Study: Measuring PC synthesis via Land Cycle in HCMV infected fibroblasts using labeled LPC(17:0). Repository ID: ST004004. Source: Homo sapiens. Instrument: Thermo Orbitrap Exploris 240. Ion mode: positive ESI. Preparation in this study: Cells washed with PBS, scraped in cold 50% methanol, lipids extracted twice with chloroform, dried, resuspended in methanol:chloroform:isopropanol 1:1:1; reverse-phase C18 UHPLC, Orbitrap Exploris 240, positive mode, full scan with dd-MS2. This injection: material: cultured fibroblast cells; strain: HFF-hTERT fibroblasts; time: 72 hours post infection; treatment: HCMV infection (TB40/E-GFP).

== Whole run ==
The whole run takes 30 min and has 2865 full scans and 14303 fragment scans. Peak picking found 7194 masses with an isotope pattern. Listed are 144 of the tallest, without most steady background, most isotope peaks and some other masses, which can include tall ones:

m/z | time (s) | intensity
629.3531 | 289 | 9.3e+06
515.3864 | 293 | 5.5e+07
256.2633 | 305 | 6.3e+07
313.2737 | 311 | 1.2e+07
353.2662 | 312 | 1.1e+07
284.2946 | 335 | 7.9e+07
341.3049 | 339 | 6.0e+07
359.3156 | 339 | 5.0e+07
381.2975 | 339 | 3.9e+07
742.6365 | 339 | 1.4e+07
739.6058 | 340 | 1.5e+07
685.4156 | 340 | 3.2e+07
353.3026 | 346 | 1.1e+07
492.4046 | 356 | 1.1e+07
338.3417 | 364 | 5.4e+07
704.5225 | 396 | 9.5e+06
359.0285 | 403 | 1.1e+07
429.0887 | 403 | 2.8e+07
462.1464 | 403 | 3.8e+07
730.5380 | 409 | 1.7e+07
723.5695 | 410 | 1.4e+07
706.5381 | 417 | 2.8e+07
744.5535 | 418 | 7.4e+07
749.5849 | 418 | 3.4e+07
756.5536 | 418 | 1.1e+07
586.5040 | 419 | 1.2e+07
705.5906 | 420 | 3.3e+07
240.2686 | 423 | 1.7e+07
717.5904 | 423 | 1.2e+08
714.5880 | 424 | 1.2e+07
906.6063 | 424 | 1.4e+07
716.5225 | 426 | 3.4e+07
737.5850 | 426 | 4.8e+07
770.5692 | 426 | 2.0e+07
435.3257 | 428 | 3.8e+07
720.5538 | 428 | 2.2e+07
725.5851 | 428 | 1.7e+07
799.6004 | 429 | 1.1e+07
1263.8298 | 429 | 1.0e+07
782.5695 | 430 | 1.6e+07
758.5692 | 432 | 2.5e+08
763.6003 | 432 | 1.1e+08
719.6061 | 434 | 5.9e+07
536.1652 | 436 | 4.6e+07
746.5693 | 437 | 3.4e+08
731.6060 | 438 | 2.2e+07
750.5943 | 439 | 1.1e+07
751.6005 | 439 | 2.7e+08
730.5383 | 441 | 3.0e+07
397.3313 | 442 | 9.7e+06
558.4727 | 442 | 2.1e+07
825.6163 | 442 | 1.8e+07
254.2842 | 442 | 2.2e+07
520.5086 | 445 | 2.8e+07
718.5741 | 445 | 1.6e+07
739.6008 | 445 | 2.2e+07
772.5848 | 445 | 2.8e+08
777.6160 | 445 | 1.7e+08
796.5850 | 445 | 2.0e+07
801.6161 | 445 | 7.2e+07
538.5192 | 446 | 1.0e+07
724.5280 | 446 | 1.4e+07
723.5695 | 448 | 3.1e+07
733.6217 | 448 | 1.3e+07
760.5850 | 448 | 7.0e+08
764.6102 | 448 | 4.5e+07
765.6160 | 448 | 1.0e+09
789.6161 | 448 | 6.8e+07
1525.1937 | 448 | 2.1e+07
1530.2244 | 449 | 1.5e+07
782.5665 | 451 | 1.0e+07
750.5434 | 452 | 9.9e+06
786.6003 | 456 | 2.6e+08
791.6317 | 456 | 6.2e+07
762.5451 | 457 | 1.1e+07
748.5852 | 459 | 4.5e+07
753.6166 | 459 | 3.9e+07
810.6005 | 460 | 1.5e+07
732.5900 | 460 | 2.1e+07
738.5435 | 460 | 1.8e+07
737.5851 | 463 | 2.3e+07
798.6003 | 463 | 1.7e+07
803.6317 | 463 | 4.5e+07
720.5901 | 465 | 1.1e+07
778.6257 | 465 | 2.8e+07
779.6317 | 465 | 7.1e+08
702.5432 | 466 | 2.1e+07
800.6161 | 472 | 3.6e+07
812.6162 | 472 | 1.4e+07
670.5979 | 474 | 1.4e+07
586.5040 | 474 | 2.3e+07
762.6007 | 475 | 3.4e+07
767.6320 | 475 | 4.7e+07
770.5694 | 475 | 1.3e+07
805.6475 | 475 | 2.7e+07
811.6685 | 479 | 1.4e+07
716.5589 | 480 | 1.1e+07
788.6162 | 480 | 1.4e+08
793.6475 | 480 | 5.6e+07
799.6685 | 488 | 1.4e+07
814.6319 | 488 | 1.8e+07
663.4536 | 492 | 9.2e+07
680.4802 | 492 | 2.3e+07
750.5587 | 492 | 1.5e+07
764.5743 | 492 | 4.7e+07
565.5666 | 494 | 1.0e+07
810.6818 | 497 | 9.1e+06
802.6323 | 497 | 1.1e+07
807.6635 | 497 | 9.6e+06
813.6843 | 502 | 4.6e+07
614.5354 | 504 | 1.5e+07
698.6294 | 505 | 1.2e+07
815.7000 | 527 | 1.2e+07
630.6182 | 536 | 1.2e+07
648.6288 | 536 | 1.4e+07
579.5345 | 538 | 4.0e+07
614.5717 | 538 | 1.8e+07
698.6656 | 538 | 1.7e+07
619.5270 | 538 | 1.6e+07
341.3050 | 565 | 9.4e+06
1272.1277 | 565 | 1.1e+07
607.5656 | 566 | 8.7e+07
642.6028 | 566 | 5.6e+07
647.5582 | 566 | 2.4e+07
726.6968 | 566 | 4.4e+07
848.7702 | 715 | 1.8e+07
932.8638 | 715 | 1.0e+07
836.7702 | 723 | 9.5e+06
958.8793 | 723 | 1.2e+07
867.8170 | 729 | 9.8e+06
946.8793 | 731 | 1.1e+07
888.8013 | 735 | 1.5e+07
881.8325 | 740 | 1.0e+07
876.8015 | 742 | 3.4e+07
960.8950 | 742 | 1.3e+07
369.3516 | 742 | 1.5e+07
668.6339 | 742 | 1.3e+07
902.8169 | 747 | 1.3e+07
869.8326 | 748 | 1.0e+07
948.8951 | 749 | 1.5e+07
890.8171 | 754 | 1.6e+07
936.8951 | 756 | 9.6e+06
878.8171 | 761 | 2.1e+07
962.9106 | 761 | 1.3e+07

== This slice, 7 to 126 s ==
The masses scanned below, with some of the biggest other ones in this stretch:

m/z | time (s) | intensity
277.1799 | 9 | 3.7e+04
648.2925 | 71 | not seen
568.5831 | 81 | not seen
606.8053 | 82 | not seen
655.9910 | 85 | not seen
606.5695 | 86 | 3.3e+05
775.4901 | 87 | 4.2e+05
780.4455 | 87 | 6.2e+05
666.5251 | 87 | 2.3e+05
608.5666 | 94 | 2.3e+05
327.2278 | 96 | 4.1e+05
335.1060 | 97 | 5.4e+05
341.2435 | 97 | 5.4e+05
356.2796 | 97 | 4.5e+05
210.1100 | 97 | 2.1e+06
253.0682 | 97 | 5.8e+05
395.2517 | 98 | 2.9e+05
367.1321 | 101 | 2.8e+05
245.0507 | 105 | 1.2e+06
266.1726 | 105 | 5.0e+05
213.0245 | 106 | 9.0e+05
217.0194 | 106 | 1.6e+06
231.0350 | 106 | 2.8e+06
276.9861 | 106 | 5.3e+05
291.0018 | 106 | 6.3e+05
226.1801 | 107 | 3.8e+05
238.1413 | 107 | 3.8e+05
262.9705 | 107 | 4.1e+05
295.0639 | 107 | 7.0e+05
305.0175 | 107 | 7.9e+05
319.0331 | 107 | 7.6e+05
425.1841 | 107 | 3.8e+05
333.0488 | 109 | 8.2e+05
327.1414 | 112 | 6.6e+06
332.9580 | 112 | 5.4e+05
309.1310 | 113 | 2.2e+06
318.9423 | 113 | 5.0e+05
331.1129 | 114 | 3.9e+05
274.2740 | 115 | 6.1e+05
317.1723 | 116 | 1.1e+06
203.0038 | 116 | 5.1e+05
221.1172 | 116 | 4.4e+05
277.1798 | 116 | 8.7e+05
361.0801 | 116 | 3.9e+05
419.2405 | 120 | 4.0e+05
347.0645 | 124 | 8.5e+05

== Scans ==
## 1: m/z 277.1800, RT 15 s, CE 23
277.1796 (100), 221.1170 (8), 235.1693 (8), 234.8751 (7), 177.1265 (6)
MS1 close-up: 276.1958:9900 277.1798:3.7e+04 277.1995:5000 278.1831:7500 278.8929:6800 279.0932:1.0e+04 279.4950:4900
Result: Peaks explained: 235.1693 C15H23O2+, 221.1170 C13H17O3+. The ion is C17H25O3+.

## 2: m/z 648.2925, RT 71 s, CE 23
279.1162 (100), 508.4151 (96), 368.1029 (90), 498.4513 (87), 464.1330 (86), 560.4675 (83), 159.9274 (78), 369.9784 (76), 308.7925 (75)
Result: [M+Na]+ of C30H47N3O9S; a weak lead is LTC4, CCCCCC=CCC=CC=CC=CC(SCC(NC(=O)CCC(N)C(=O)O)C(=O)NCC(=O)O)C(O)CCCC(=O)O or something close to it. Some main peaks are unassigned, so the spectrum may be mixed.

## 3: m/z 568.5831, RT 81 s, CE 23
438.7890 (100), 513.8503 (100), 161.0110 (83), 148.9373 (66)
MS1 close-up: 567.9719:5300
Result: Reads as inorganic or metal-containing ion.

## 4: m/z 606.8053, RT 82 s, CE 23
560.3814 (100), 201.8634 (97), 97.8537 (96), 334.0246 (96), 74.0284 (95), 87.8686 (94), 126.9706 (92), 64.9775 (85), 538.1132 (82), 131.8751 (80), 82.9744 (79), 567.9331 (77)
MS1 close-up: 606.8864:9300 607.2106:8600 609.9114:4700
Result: Reads as inorganic or metal-containing ion.

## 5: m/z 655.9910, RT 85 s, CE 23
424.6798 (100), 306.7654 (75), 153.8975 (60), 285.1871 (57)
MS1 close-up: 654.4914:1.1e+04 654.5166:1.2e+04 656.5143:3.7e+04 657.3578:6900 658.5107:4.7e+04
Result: Reads as inorganic or metal-containing ion.

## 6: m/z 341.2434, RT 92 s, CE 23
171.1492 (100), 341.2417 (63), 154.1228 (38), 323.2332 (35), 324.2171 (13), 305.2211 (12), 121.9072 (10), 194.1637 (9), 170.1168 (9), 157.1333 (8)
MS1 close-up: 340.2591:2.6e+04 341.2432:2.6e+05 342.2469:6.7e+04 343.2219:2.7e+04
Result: Peaks explained: 324.2171 C18H30NO4+, 323.2332 C18H31N2O3+, 171.1492 C9H19N2O+, 154.1228 C9H16NO+. C18H33N2O4+; most likely C18H32N2O4 as [M+H]+. No structure assigned.

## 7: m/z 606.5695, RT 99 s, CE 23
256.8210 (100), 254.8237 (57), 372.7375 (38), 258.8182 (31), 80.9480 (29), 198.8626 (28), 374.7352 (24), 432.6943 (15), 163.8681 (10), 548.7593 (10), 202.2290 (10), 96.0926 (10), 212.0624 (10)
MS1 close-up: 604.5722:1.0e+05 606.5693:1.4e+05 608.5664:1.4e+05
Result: Reads as inorganic or metal-containing ion.

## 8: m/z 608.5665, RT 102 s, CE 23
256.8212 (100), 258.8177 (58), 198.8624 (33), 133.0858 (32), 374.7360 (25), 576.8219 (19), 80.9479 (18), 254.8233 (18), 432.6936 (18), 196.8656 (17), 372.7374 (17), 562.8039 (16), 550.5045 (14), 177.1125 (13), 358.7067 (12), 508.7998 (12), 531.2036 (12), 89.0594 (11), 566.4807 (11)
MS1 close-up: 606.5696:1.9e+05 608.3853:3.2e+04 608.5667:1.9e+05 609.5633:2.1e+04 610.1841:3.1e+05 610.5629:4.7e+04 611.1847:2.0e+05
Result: Reads as inorganic or metal-containing ion.

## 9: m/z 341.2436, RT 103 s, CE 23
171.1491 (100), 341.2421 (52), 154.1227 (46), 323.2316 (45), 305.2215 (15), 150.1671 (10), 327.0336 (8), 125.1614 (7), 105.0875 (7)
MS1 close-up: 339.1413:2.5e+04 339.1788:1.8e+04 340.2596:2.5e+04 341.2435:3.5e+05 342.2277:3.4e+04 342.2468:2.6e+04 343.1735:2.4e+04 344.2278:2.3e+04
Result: Fragment formulas: 171.1491 C9H19N2O+, 154.1227 C9H16NO+. C18H33N2O4+; most likely C18H32N2O4 as [M+H]+. No structure assigned.

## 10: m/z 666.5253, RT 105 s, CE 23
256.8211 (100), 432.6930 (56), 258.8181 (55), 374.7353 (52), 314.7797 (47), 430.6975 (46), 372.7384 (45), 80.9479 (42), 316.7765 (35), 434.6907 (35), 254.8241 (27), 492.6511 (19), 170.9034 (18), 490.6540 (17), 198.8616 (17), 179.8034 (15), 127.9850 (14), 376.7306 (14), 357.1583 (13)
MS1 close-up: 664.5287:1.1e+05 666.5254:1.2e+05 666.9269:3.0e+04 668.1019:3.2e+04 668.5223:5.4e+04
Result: Reads as inorganic or metal-containing ion.

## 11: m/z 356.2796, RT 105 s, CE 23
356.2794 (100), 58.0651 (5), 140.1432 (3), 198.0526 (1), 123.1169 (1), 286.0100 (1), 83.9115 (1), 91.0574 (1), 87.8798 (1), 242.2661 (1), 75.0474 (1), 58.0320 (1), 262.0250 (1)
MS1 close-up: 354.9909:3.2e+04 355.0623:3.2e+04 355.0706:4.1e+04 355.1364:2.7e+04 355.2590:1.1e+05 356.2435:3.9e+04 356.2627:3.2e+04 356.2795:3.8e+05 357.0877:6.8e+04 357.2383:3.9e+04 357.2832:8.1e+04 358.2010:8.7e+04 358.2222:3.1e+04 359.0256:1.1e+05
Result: The ion is C20H38NO4+. This scan alone may not settle the call.

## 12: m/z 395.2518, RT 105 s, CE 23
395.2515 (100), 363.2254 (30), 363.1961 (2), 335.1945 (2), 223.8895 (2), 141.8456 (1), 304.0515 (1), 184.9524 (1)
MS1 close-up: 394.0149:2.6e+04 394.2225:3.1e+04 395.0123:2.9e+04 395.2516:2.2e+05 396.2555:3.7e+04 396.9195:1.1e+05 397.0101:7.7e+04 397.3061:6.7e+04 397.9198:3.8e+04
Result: Assigned ions: 363.2254 C18H32N2NaO4+, 335.1945 C16H28N2NaO4+. The ion is C19H36N2NaO5+.

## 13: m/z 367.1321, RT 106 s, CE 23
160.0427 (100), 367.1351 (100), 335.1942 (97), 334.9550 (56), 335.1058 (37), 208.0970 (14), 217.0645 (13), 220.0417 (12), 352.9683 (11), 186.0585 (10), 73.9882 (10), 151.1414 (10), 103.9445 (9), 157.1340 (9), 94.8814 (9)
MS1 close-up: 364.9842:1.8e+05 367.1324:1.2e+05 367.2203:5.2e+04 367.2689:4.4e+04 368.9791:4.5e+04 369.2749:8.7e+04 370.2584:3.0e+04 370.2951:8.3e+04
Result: Neutral losses: CH4O to 335.1058. Tentatively COC(=O)C(NC(=O)Cc1ccccc1)C1NC(C(=O)O)C(C)(C)S1 (C17H22N2O5S, [M+H]+). This scan alone may not settle the call.
Structure candidates for C17H22N2O5S [M+H]+, most likely first:
- COC(=O)C(NC(=O)Cc1ccccc1)C1NC(C(=O)O)C(C)(C)S1 (70%)
- something else (30%)

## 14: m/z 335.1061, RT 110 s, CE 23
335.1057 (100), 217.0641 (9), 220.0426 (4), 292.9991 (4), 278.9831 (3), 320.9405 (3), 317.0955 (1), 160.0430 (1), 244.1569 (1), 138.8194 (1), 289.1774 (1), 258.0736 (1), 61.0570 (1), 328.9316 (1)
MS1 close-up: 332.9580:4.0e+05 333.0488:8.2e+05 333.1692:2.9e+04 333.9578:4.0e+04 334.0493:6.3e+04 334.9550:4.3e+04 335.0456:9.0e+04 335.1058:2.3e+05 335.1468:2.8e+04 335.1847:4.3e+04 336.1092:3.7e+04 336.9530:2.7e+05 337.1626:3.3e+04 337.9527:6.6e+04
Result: Neutral losses: H2O to 317.0955. Fragments: 317.0955 C16H17N2O3S+, 220.0426 C11H10NO2S+, 217.0641 C8H13N2O3S+. [M+H]+ of C16H18N2O4S; a weak lead is Penicillin G, CC1(C)SC2C(NC(=O)Cc3ccccc3)C(=O)N2C1C(=O)O or something close to it.

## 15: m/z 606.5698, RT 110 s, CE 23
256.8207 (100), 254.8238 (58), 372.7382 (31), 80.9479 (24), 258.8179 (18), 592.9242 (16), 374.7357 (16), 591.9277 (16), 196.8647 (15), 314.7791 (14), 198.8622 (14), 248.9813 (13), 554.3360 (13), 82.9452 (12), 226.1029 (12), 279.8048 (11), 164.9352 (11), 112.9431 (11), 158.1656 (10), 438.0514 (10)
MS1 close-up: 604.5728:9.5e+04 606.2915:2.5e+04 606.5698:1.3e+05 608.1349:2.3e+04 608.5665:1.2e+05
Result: Reads as inorganic or metal-containing ion.

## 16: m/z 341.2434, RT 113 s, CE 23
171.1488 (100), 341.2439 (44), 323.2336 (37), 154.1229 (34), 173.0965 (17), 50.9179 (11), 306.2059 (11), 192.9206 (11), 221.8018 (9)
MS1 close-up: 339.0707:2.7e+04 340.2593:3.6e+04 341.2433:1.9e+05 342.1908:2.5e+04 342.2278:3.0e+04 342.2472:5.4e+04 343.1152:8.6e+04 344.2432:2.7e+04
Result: Fragment formulas: 323.2336 C18H31N2O3+, 171.1488 C9H19N2O+, 154.1229 C9H16NO+. C18H33N2O4+; most likely C18H32N2O4 as [M+H]+. No structure assigned.

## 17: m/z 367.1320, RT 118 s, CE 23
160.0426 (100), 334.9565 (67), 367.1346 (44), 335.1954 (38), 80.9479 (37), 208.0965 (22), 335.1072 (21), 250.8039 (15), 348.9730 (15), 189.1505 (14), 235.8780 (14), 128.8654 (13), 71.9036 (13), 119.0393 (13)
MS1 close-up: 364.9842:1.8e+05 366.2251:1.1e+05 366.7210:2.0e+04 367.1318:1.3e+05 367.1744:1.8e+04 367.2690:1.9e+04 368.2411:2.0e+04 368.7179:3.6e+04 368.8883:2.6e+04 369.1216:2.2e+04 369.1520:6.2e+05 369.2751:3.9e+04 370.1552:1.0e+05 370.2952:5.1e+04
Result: The ion is C17H23N2O5S+. This scan alone may not settle the call.

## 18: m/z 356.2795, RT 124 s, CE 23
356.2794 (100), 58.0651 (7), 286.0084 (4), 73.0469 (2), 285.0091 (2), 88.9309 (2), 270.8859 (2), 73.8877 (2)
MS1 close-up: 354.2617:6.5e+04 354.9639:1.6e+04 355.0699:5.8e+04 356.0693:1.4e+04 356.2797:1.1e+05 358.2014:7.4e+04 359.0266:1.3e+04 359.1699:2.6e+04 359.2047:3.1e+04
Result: Ion formula probably C20H38NO4+.

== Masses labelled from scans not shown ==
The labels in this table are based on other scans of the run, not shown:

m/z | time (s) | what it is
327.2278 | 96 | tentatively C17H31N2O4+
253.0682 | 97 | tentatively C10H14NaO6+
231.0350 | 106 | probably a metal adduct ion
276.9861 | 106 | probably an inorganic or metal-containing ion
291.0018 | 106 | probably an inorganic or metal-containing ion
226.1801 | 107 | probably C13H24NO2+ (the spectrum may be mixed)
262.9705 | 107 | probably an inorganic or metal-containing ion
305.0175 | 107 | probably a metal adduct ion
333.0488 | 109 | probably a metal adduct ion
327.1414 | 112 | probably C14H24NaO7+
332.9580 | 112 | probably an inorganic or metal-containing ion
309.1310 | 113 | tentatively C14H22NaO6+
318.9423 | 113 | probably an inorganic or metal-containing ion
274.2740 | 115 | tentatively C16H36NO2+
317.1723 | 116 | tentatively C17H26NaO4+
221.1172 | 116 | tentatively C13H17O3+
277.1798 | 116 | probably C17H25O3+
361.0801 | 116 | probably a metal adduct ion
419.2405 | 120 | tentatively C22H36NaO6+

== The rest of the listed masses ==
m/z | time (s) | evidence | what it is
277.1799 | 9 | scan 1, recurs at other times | C17H25O3+ (perhaps background, or a peak's tail)
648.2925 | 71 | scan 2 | tentatively LTC4 or an isomer, C30H47N3O9S [M+Na]+ (the spectrum may be mixed) (not in the survey scan, so doubtful)
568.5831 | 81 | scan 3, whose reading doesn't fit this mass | unknown
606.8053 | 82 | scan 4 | probably an inorganic or metal-containing ion (not in the survey scan, so doubtful)
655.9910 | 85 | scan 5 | probably an inorganic or metal-containing ion (not in the survey scan, so doubtful)
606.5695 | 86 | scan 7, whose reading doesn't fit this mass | unknown
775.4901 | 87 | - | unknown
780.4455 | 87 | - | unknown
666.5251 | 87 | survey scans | probably an isotope peak of 664.5284
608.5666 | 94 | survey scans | probably an isotope peak of 606.5695
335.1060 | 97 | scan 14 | tentatively Penicillin G or an isomer, C16H18N2O4S [M+H]+
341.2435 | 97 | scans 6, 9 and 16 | probably C18H32N2O4 [M+H]+
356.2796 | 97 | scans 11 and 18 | probably C20H38NO4+
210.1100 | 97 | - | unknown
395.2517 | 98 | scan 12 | C19H36N2NaO5+
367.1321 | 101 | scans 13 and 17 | tentatively COC(=O)C(NC(=O)Cc1ccccc1)C1NC(C(=O)O)C(C)(C)S1, C17H22N2O5S [M+H]+
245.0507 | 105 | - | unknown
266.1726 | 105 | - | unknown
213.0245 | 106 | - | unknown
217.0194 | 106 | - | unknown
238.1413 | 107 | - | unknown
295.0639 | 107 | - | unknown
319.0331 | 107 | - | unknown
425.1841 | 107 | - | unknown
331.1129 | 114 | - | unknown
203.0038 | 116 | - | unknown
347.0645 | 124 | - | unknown